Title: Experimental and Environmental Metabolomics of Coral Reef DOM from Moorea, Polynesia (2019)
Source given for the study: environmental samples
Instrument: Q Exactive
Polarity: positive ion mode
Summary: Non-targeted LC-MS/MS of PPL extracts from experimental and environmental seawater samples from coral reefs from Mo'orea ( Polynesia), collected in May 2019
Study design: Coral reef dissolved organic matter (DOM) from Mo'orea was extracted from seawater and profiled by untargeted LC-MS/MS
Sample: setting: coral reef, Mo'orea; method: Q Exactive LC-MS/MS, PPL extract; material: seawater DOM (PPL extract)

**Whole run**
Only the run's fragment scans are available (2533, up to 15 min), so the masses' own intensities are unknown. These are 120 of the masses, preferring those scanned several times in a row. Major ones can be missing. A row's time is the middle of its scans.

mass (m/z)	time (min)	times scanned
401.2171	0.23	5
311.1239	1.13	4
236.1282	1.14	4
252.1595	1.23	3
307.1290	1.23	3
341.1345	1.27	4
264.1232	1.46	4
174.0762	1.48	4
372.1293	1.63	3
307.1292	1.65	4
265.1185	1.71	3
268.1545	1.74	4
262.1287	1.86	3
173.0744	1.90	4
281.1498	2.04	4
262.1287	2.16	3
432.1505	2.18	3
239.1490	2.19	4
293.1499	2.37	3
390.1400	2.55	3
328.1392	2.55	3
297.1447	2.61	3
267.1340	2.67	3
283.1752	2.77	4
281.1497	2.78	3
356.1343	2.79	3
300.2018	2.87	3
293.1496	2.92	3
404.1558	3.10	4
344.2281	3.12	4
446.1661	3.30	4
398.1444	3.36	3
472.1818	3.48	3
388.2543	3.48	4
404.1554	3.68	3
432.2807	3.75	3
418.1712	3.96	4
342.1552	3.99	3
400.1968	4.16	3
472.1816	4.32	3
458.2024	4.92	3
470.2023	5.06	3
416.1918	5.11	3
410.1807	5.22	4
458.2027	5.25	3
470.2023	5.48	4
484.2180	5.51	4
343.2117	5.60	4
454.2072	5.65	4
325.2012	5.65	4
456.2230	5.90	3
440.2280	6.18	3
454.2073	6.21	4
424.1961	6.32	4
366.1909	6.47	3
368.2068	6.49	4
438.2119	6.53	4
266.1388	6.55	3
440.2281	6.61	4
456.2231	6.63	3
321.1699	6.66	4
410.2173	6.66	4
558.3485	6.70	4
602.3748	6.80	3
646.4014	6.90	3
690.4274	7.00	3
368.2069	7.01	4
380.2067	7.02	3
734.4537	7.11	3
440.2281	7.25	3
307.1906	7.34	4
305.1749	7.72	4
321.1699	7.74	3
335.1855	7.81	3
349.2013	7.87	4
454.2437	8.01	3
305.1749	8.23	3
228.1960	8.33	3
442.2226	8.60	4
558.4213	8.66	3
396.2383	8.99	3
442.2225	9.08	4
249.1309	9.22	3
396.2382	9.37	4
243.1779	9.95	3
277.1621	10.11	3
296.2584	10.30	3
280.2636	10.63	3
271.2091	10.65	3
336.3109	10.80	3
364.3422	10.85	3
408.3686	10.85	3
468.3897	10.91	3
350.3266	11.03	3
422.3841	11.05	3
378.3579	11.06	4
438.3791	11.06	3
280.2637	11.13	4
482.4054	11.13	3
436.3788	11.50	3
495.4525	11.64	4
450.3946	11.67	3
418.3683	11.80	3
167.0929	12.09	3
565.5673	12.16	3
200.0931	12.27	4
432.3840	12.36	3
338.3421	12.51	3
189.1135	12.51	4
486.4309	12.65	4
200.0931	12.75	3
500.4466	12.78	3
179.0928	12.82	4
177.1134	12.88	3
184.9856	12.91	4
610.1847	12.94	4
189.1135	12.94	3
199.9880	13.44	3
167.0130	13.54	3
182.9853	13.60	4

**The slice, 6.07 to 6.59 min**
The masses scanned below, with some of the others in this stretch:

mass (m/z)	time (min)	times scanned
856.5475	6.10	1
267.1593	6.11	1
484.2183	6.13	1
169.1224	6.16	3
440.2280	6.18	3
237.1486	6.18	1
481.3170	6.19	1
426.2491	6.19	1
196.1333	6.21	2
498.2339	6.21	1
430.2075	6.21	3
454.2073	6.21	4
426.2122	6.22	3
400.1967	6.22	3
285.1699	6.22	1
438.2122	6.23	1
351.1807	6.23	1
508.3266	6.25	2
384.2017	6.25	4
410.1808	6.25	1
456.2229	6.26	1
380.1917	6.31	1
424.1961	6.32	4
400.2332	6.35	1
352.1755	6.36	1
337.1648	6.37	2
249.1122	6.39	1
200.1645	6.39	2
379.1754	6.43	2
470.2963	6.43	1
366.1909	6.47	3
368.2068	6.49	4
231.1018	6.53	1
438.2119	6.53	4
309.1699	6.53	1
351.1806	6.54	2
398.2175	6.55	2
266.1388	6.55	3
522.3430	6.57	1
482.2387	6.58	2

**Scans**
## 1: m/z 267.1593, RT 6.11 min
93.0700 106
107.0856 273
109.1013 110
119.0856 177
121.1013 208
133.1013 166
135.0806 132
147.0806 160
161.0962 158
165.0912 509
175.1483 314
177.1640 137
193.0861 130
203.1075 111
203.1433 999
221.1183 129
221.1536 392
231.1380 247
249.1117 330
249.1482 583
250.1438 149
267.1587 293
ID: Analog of parthenolide (C=C1C(=O)OC2C1CCC(C)=CCCC1(C)OC21); mass difference +18.0106, +H2O. (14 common, 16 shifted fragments) Ion formula C15H23O4+. The link is tentative.
Peak formulas, by exact mass:
  93.0700 C7H9+
  107.0856 C8H11+
  109.1013 C8H13+
  119.0856 C9H11+
  121.1013 C9H13+
  133.1013 C10H13+
  135.0806 C9H11O+
  147.0806 C10H11O+
  161.0962 C11H13O+
  165.0912 C10H13O2+
  175.1483 C13H19+ (loss of C2H4O4)
  193.0861 C11H13O3+ (loss of C4H10O)
  203.1075 C13H15O2+
  203.1433 C14H19O+ (loss of CH2O2 + H2O)
  221.1183 C13H17O3+ (loss of C2H6O)
  221.1536 C14H21O2+ (loss of CH2O2)
  231.1380 C15H19O2+ (loss of 2 H2O)
  249.1482 C15H21O3+ (loss of H2O)
  267.1587 C15H23O4+ (precursor)

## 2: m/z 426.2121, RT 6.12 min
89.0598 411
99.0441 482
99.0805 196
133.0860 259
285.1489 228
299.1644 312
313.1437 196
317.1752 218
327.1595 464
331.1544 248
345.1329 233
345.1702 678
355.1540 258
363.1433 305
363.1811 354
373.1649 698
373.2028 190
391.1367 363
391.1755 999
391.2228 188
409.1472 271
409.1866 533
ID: Ion C21H32NO8+, likely [M+NH4]+ of C21H28O8; structure open.
Peak formulas, by exact mass:
  89.0598 C4H9O2+
  99.0441 C5H7O2+
  99.0805 C6H11O+
  133.0860 C6H13O3+
  285.1489 C18H21O3+
  299.1644 C19H23O3+
  313.1437 C19H21O4+
  317.1752 C19H25O4+
  327.1595 C20H23O4+
  331.1544 C19H23O5+
  345.1329 C19H21O6+
  345.1702 C20H25O5+
  355.1540 C21H23O5+
  363.1433 C19H23O7+
  363.1811 C20H27O6+ (loss of CH5NO2)
  373.1649 C21H25O6+ (loss of 2 H2O + NH3)
  391.1755 C21H27O7+ (loss of H2O + NH3)
  409.1866 C21H29O8+ (loss of NH3)

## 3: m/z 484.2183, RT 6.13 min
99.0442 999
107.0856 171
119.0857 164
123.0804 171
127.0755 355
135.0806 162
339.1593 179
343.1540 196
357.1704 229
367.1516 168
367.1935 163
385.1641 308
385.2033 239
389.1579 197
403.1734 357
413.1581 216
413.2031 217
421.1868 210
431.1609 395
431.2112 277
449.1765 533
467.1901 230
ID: Ion C23H34NO10+, likely [M+NH4]+ of C23H30O10; structure open.
Peak formulas, by exact mass:
  99.0442 C5H7O2+
  107.0856 C8H11+
  119.0857 C9H11+
  123.0804 C8H11O+
  127.0755 C7H11O2+
  135.0806 C9H11O+
  339.1593 C21H23O4+
  343.1540 C20H23O5+
  357.1704 C21H25O5+
  385.1641 C22H25O6+
  421.1868 C22H29O8+ (loss of CH5NO2)

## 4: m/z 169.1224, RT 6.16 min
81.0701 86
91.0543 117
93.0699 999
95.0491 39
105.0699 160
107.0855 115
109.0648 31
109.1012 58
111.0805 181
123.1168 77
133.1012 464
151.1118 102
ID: Ion C10H17O2+, likely [M+H]+ of C10H16O2; structure open.
Peak formulas, by exact mass:
  81.0701 C6H9+ (loss of C4H8O2)
  91.0543 C7H7+
  93.0699 C7H9+ (loss of C3H8O2)
  105.0699 C8H9+
  107.0855 C8H11+ (loss of C2H6O2)
  109.1012 C8H13+ (loss of C2H4O2)
  111.0805 C7H11O+ (loss of C3H6O)
  123.1168 C9H15+ (loss of CH2O2)
  133.1012 C10H13+ (loss of 2 H2O)
  151.1118 C10H15O+ (loss of H2O)

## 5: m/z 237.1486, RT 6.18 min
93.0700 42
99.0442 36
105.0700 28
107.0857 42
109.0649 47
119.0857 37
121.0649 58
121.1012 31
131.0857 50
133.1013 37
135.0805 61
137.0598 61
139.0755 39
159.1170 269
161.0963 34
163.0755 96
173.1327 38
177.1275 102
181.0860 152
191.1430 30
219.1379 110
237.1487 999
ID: Ion C14H21O3+, likely [M+H]+ of C14H20O3; structure open.
Peak formulas, by exact mass:
  93.0700 C7H9+
  99.0442 C5H7O2+
  105.0700 C8H9+
  107.0857 C8H11+
  109.0649 C7H9O+
  119.0857 C9H11+
  121.0649 C8H9O+
  121.1012 C9H13+
  131.0857 C10H11+
  133.1013 C10H13+
  135.0805 C9H11O+
  137.0598 C8H9O2+
  139.0755 C8H11O2+ (loss of C6H10O)
  159.1170 C12H15+ (loss of C2H6O3)
  161.0963 C11H13O+ (loss of C3H8O2)
  163.0755 C10H11O2+ (loss of C4H10O)
  173.1327 C13H17+ (loss of CH2O2 + H2O)
  177.1275 C12H17O+ (loss of C2H4O2)
  181.0860 C10H13O3+ (loss of C4H8)
  191.1430 C13H19O+ (loss of CH2O2)
  219.1379 C14H19O2+ (loss of H2O)
  237.1487 C14H21O3+ (precursor)

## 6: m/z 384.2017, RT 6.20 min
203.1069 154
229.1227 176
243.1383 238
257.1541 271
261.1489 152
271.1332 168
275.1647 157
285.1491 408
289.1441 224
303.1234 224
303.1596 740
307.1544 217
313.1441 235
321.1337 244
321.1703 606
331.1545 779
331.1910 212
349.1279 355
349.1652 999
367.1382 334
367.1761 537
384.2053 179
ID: Ion C19H30NO7+, likely [M+NH4]+ of C19H26O7; structure open.
Peak formulas, by exact mass:
  203.1069 C13H15O2+
  243.1383 C16H19O2+
  257.1541 C17H21O2+
  261.1489 C16H21O3+
  271.1332 C17H19O3+
  275.1647 C17H23O3+
  285.1491 C18H21O3+
  289.1441 C17H21O4+
  303.1234 C17H19O5+
  303.1596 C18H23O4+
  307.1544 C17H23O5+ (loss of C2H7NO2)
  313.1441 C19H21O4+
  321.1337 C17H21O6+
  321.1703 C18H25O5+ (loss of CH5NO2)
  331.1545 C19H23O5+ (loss of 2 H2O + NH3)
  349.1652 C19H25O6+ (loss of H2O + NH3)
  367.1761 C19H27O7+ (loss of NH3)
  384.2053 C19H30NO7+ (precursor)

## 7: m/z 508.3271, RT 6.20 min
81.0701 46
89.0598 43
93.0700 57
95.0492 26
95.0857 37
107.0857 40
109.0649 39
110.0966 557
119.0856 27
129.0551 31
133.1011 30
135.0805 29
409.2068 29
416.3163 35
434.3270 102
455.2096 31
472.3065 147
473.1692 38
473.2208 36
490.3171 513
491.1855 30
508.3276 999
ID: Ion formula C28H46NO7+; adduct and structure open.
Peak formulas, by exact mass:
  81.0701 C6H9+
  93.0700 C7H9+
  95.0492 C6H7O+
  95.0857 C7H11+
  107.0857 C8H11+
  109.0649 C7H9O+
  110.0966 C7H12N+
  119.0856 C9H11+
  129.0551 C6H9O3+
  133.1011 C10H13+
  135.0805 C9H11O+
  416.3163 C26H42NO3+ (loss of C2H4O4)
  434.3270 C26H44NO4+ (loss of C2H2O3)
  472.3065 C28H42NO5+ (loss of 2 H2O)
  490.3171 C28H44NO6+ (loss of H2O)
  508.3276 C28H46NO7+ (precursor)

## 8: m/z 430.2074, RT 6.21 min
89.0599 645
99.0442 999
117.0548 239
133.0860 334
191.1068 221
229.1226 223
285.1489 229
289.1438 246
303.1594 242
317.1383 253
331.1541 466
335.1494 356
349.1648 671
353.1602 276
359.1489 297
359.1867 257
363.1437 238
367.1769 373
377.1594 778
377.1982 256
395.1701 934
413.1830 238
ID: Ion C20H32NO9+, likely [M+NH4]+ of C20H28O9; structure open.
Peak formulas, by exact mass:
  89.0599 C4H9O2+
  99.0442 C5H7O2+
  117.0548 C5H9O3+
  133.0860 C6H13O3+
  191.1068 C12H15O2+
  229.1226 C15H17O2+
  285.1489 C18H21O3+
  289.1438 C17H21O4+
  303.1594 C18H23O4+
  317.1383 C18H21O5+
  331.1541 C19H23O5+
  335.1494 C18H23O6+
  349.1648 C19H25O6+
  353.1602 C18H25O7+ (loss of C2H7NO2)
  359.1489 C20H23O6+
  363.1437 C19H23O7+
  377.1594 C20H25O7+ (loss of 2 H2O + NH3)
  395.1701 C20H27O8+ (loss of H2O + NH3)

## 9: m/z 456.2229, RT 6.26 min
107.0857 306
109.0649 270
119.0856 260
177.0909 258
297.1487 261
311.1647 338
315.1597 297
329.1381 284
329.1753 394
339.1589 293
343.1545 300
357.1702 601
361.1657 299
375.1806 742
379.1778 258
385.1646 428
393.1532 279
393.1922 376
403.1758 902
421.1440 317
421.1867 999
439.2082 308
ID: Ion C22H34NO9+, likely [M+NH4]+ of C22H30O9; structure open.
Peak formulas, by exact mass:
  107.0857 C8H11+
  109.0649 C7H9O+
  119.0856 C9H11+
  177.0909 C11H13O2+
  297.1487 C19H21O3+
  311.1647 C20H23O3+
  315.1597 C19H23O4+
  329.1381 C19H21O5+
  329.1753 C20H25O4+
  339.1589 C21H23O4+
  343.1545 C20H23O5+
  357.1702 C21H25O5+
  361.1657 C20H25O6+
  375.1806 C21H27O6+
  385.1646 C22H25O6+
  393.1922 C21H29O7+ (loss of CH5NO2)
  403.1758 C22H27O7+ (loss of 2 H2O + NH3)
  421.1867 C22H29O8+ (loss of H2O + NH3)

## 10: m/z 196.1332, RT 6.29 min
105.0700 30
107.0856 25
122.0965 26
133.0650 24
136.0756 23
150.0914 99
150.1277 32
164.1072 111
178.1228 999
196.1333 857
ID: Ion formula C11H18NO2+; adduct and structure open.
Peak formulas, by exact mass:
  150.0914 C9H12NO+ (loss of C2H6O)
  164.1072 C10H14NO+ (loss of CH4O)
  178.1228 C11H16NO+ (loss of H2O)
  196.1333 C11H18NO2+ (precursor)

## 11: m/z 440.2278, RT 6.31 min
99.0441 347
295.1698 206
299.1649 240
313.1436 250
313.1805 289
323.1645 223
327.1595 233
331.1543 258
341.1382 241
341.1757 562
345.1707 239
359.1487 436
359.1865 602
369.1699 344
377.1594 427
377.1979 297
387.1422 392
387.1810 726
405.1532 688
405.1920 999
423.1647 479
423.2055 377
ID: Ion C22H34NO8+, likely [M+NH4]+ of C22H30O8; structure open.
Peak formulas, by exact mass:
  99.0441 C5H7O2+
  295.1698 C20H23O2+
  299.1649 C19H23O3+
  313.1436 C19H21O4+
  313.1805 C20H25O3+
  323.1645 C21H23O3+
  327.1595 C20H23O4+
  331.1543 C19H23O5+
  341.1382 C20H21O5+
  341.1757 C21H25O4+
  345.1707 C20H25O5+
  359.1487 C20H23O6+
  359.1865 C21H27O5+
  369.1699 C22H25O5+
  377.1594 C20H25O7+
  387.1810 C22H27O6+ (loss of 2 H2O + NH3)
  405.1920 C22H29O7+ (loss of H2O + NH3)

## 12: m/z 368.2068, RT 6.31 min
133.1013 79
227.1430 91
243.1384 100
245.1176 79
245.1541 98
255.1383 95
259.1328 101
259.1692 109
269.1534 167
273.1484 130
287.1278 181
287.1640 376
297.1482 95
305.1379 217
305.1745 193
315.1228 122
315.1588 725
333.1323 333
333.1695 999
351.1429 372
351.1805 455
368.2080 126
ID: Ion C19H30NO6+, likely [M+NH4]+ of C19H26O6; structure open.
Peak formulas, by exact mass:
  133.1013 C10H13+
  227.1430 C16H19O+
  243.1384 C16H19O2+
  245.1541 C16H21O2+
  255.1383 C17H19O2+
  259.1328 C16H19O3+
  259.1692 C17H23O2+
  269.1534 C18H21O2+
  273.1484 C17H21O3+
  287.1278 C17H19O4+
  287.1640 C18H23O3+
  297.1482 C19H21O3+
  305.1379 C17H21O5+
  305.1745 C18H25O4+ (loss of CH5NO2)
  315.1588 C19H23O4+ (loss of 2 H2O + NH3)
  333.1695 C19H25O5+ (loss of H2O + NH3)
  351.1805 C19H27O6+ (loss of NH3)
  368.2080 C19H30NO6+ (precursor)

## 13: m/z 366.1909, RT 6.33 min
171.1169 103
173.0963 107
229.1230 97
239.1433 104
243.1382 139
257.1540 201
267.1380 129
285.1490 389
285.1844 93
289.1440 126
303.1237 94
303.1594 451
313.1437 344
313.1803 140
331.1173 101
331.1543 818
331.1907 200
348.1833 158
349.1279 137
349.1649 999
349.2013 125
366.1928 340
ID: Ion formula C19H28NO6+; adduct and structure open.
Peak formulas, by exact mass:
  171.1169 C13H15+
  173.0963 C12H13O+
  229.1230 C15H17O2+
  239.1433 C17H19O+
  243.1382 C16H19O2+
  257.1540 C17H21O2+
  267.1380 C18H19O2+
  285.1490 C18H21O3+
  289.1440 C17H21O4+ (loss of C2H7NO2)
  303.1237 C17H19O5+
  303.1594 C18H23O4+ (loss of CH5NO2)
  313.1437 C19H21O4+ (loss of 2 H2O + NH3)
  331.1543 C19H23O5+ (loss of H2O + NH3)
  349.1649 C19H25O6+ (loss of NH3)
  366.1928 C19H28NO6+ (precursor)

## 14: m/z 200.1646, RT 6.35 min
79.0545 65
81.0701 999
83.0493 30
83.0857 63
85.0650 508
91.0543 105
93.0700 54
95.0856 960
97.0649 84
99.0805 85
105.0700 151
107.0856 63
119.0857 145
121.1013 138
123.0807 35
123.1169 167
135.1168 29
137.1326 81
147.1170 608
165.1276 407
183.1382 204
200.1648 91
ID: Ion formula C11H22NO2+; adduct and structure open.
Peak formulas, by exact mass:
  79.0545 C6H7+
  81.0701 C6H9+
  83.0857 C6H11+
  85.0650 C5H9O+
  91.0543 C7H7+
  93.0700 C7H9+
  95.0856 C7H11+
  97.0649 C6H9O+
  99.0805 C6H11O+
  105.0700 C8H9+
  107.0856 C8H11+
  119.0857 C9H11+
  121.1013 C9H13+
  123.1169 C9H15+ (loss of C2H7NO2)
  137.1326 C10H17+ (loss of CH5NO2)
  147.1170 C11H15+ (loss of 2 H2O + NH3)
  165.1276 C11H17O+ (loss of H2O + NH3)
  183.1382 C11H19O2+ (loss of NH3)
  200.1648 C11H22NO2+ (precursor)

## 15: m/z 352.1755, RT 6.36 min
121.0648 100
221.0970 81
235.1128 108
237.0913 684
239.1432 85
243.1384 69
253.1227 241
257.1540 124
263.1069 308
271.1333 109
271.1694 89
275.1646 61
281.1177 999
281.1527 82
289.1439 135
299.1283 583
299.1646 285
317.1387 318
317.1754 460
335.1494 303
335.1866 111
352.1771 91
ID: Ion formula C18H26NO6+; adduct and structure open.
Peak formulas, by exact mass:
  121.0648 C8H9O+
  221.0970 C16H13O+
  235.1128 C17H15O+
  237.0913 C16H13O2+
  239.1432 C17H19O+
  243.1384 C16H19O2+
  253.1227 C17H17O2+
  257.1540 C17H21O2+ (loss of CH5NO4)
  263.1069 C18H15O2+
  271.1333 C17H19O3+
  275.1646 C17H23O3+ (loss of CH3NO3)
  281.1177 C18H17O3+
  289.1439 C17H21O4+ (loss of CH5NO2)
  299.1283 C18H19O4+ (loss of 2 H2O + NH3)
  317.1387 C18H21O5+ (loss of H2O + NH3)
  335.1494 C18H23O6+ (loss of NH3)
  352.1771 C18H26NO6+ (precursor)

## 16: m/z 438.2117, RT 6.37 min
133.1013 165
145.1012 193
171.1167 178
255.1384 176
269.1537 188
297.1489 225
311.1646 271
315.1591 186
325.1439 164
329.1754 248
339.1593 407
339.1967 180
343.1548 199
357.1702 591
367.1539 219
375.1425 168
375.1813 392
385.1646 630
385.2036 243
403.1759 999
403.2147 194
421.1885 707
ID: Ion C22H32NO8+, likely [M+NH4]+ of C22H28O8; structure open.
Peak formulas, by exact mass:
  133.1013 C10H13+
  145.1012 C11H13+
  171.1167 C13H15+
  255.1384 C17H19O2+
  269.1537 C18H21O2+
  297.1489 C19H21O3+
  311.1646 C20H23O3+
  315.1591 C19H23O4+
  325.1439 C20H21O4+
  329.1754 C20H25O4+
  339.1593 C21H23O4+
  343.1548 C20H23O5+
  357.1702 C21H25O5+
  367.1539 C22H23O5+
  375.1813 C21H27O6+ (loss of CH5NO2)
  385.1646 C22H25O6+ (loss of 2 H2O + NH3)
  403.1759 C22H27O7+ (loss of H2O + NH3)

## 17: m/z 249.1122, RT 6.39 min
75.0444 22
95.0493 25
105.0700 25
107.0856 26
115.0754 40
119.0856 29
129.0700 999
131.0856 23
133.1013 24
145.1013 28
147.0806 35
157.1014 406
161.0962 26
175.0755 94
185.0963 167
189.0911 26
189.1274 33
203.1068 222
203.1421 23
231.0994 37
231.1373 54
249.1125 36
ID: Ion formula C14H17O4+; adduct and structure open.
Peak formulas, by exact mass:
  129.0700 C10H9+
  157.1014 C12H13+ (loss of C2H4O4)
  175.0755 C11H11O2+ (loss of C3H6O2)
  185.0963 C13H13O+ (loss of CH2O2 + H2O)
  203.1068 C13H15O2+ (loss of CH2O2)
  249.1125 C14H17O4+ (precursor)

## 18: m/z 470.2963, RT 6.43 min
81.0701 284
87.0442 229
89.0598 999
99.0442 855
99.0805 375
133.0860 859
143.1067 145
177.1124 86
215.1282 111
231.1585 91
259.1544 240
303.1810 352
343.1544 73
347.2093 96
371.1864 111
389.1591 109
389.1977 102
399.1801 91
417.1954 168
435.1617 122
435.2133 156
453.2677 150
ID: Ion C21H44NO10+, likely [M+NH4]+ of C21H40O10; structure open.
Peak formulas, by exact mass:
  81.0701 C6H9+
  87.0442 C4H7O2+
  89.0598 C4H9O2+
  99.0442 C5H7O2+
  99.0805 C6H11O+
  133.0860 C6H13O3+
  143.1067 C8H15O2+
  177.1124 C8H17O4+
  215.1282 C11H19O4+
  231.1585 C12H23O4+

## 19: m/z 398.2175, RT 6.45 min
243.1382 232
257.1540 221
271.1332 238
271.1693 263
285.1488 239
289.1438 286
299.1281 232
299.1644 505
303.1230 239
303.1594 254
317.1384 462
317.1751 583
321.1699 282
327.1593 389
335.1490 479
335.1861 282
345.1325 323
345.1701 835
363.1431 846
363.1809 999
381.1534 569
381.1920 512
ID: Ion C20H32NO7+, likely [M+NH4]+ of C20H28O7; structure open.
Peak formulas, by exact mass:
  257.1540 C17H21O2+
  271.1332 C17H19O3+
  271.1693 C18H23O2+
  285.1488 C18H21O3+
  289.1438 C17H21O4+
  299.1281 C18H19O4+
  299.1644 C19H23O3+
  303.1230 C17H19O5+
  303.1594 C18H23O4+
  317.1384 C18H21O5+
  317.1751 C19H25O4+
  321.1699 C18H25O5+ (loss of C2H7NO2)
  327.1593 C20H23O4+
  335.1490 C18H23O6+
  335.1861 C19H27O5+ (loss of CH5NO2)
  345.1701 C20H25O5+ (loss of 2 H2O + NH3)
  363.1809 C20H27O6+ (loss of H2O + NH3)
  381.1920 C20H29O7+ (loss of NH3)

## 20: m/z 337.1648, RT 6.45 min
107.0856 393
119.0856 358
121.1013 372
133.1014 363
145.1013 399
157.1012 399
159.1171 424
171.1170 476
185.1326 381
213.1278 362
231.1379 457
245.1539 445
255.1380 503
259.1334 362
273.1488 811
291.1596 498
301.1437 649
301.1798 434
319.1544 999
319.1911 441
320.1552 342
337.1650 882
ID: Ion formula C18H25O6+; adduct and structure open.
Peak formulas, by exact mass:
  107.0856 C8H11+
  119.0856 C9H11+
  121.1013 C9H13+
  133.1014 C10H13+
  145.1013 C11H13+
  157.1012 C12H13+
  159.1171 C12H15+
  171.1170 C13H15+
  185.1326 C14H17+
  213.1278 C15H17O+
  231.1379 C15H19O2+
  245.1539 C16H21O2+ (loss of C2H4O4)
  255.1380 C17H19O2+
  259.1334 C16H19O3+ (loss of C2H6O3)
  273.1488 C17H21O3+ (loss of CH2O2 + H2O)
  291.1596 C17H23O4+ (loss of CH2O2)
  301.1437 C18H21O4+ (loss of 2 H2O)
  319.1544 C18H23O5+ (loss of H2O)
  337.1650 C18H25O6+ (precursor)

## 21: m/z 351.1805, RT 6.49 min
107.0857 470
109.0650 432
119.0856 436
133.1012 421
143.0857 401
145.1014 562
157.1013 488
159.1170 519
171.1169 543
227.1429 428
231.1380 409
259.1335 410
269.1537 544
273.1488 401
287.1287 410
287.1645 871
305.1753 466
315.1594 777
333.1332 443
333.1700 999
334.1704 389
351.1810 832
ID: Appears at about the same time as scan 12, and the two masses fit one molecule, C19H26O6, as [M+NH4]+ there and [M+H]+ here. So this ion is probably C19H27O6+.
Peak formulas, by exact mass:
  107.0857 C8H11+
  109.0650 C7H9O+
  119.0856 C9H11+
  133.1012 C10H13+
  143.0857 C11H11+
  145.1014 C11H13+
  157.1013 C12H13+
  159.1170 C12H15+
  171.1169 C13H15+
  227.1429 C16H19O+
  231.1380 C15H19O2+
  259.1335 C16H19O3+ (loss of C3H8O3)
  269.1537 C18H21O2+
  273.1488 C17H21O3+ (loss of C2H6O3)
  287.1287 C17H19O4+
  287.1645 C18H23O3+ (loss of CH2O2 + H2O)
  305.1753 C18H25O4+ (loss of CH2O2)
  315.1594 C19H23O4+ (loss of 2 H2O)
  333.1700 C19H25O5+ (loss of H2O)
  351.1810 C19H27O6+ (precursor)

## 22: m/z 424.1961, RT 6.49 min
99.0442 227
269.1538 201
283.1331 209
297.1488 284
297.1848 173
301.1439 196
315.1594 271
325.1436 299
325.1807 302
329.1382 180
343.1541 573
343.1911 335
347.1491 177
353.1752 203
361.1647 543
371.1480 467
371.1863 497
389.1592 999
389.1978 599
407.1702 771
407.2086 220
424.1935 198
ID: Ion C21H30NO8+, likely [M+NH4]+ of C21H26O8; structure open.
Peak formulas, by exact mass:
  99.0442 C5H7O2+
  269.1538 C18H21O2+
  283.1331 C18H19O3+
  297.1488 C19H21O3+
  297.1848 C20H25O2+
  301.1439 C18H21O4+
  315.1594 C19H23O4+
  325.1436 C20H21O4+
  329.1382 C19H21O5+
  343.1541 C20H23O5+
  347.1491 C19H23O6+ (loss of C2H7NO2)
  361.1647 C20H25O6+ (loss of CH5NO2)
  389.1592 C21H25O7+ (loss of H2O + NH3)
  407.1702 C21H27O8+ (loss of NH3)
  424.1935 C21H30NO8+ (precursor)

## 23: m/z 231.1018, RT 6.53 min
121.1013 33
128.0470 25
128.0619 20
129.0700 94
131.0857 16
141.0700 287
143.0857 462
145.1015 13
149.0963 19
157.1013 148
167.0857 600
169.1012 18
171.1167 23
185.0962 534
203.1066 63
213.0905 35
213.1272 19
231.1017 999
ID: Ion formula C14H15O3+; adduct and structure open.
Peak formulas, by exact mass:
  129.0700 C10H9+
  141.0700 C11H9+ (loss of C3H6O3)
  143.0857 C11H11+ (loss of C3H4O3)
  157.1013 C12H13+ (loss of C2H2O3)
  167.0857 C13H11+ (loss of CH2O2 + H2O)
  185.0962 C13H13O+ (loss of CH2O2)
  203.1066 C13H15O2+ (loss of CO)
  213.0905 C14H13O2+ (loss of H2O)
  231.1017 C14H15O3+ (precursor)

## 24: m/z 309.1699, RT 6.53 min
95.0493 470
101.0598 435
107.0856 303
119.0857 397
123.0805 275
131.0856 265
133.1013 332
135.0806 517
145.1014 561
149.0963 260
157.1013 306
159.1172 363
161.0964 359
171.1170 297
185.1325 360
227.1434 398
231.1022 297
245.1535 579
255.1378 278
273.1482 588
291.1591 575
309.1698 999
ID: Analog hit: Verrucarol | CC1=CC2OC3CC(O)C(C)(C2(CO)CC1)C31CO1 | [M+H]+ | delta +42.0106 | +C2H2O. 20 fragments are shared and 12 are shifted. That gives C17H24O5 ([M+H]+). The formula is firmer than the structure.
Peak formulas, by exact mass:
  95.0493 C6H7O+
  107.0856 C8H11+
  119.0857 C9H11+
  123.0805 C8H11O+
  131.0856 C10H11+
  133.1013 C10H13+
  135.0806 C9H11O+
  145.1014 C11H13+
  149.0963 C10H13O+
  157.1013 C12H13+
  159.1172 C12H15+
  161.0964 C11H13O+
  171.1170 C13H15+
  185.1325 C14H17+
  227.1434 C16H19O+
  245.1535 C16H21O2+ (loss of CH2O2 + H2O)
  255.1378 C17H19O2+ (loss of 3 H2O)
  273.1482 C17H21O3+ (loss of 2 H2O)
  291.1591 C17H23O4+ (loss of H2O)
  309.1698 C17H25O5+ (precursor)

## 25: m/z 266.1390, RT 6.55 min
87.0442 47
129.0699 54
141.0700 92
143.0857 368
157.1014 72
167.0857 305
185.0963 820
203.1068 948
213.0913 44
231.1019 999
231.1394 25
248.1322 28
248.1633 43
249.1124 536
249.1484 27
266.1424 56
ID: Ion C14H20NO4+, likely [M+NH4]+ of C14H16O4; structure open.
Peak formulas, by exact mass:
  87.0442 C4H7O2+
  129.0699 C10H9+
  141.0700 C11H9+
  143.0857 C11H11+
  157.1014 C12H13+
  167.0857 C13H11+
  185.0963 C13H13O+
  203.1068 C13H15O2+ (loss of CH5NO2)
  213.0913 C14H13O2+ (loss of 2 H2O + NH3)
  231.1019 C14H15O3+ (loss of H2O + NH3)
  249.1124 C14H17O4+ (loss of NH3)

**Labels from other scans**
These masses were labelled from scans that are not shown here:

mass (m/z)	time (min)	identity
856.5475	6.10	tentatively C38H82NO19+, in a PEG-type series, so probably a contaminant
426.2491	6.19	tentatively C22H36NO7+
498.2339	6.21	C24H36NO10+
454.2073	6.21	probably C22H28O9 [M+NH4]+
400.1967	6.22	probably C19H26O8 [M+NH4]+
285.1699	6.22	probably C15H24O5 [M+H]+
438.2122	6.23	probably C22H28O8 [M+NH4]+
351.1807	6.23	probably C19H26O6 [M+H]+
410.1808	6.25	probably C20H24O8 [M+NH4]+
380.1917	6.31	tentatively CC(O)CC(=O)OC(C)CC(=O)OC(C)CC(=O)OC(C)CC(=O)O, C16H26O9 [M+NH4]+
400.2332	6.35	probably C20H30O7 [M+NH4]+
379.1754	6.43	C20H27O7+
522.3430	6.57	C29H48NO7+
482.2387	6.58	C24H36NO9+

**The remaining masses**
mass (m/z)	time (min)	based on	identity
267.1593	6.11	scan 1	C15H23O4+
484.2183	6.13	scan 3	probably C23H30O10 [M+NH4]+
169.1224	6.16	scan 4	probably C10H16O2 [M+H]+
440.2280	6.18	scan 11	probably C22H30O8 [M+NH4]+
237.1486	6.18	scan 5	probably C14H20O3 [M+H]+
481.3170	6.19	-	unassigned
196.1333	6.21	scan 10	C11H18NO2+
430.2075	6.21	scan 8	probably C20H28O9 [M+NH4]+
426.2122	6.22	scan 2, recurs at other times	probably C21H28O8 [M+NH4]+ (perhaps background, or a peak's tail)
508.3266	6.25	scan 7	C28H46NO7+
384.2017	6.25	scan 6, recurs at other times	probably C19H26O7 [M+NH4]+ (perhaps background, or a peak's tail)
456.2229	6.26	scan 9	probably C22H30O9 [M+NH4]+
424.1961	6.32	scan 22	probably C21H26O8 [M+NH4]+
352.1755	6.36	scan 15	C18H26NO6+
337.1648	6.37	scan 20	C18H25O6+
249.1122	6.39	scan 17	C14H17O4+
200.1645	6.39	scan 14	C11H22NO2+
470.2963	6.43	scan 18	probably C21H40O10 [M+NH4]+, in a PEG-type series, so probably a contaminant
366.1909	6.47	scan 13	C19H28NO6+
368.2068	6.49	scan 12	probably C19H26O6 [M+NH4]+
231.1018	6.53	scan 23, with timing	probably [M+H-H2O]+ of the molecule that gives 266.1388 (C14H16O4)
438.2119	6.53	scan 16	probably C22H28O8 [M+NH4]+
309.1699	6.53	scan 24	probably C17H24O5 [M+H]+
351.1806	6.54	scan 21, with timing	probably [M+H]+ of the molecule that gives 368.2068 (C19H26O6)
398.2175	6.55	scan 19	probably C20H28O7 [M+NH4]+
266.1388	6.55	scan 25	probably C14H16O4 [M+NH4]+

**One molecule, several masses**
- At 6.49 min, 2 masses probably come from one molecule, C19H26O6: 368.2068 [M+NH4]+ and 351.1806 [M+H]+.
- At 6.55 min, 2 masses probably come from one molecule, C14H16O4: 266.1388 [M+NH4]+ and 231.1018 [M+H-H2O]+.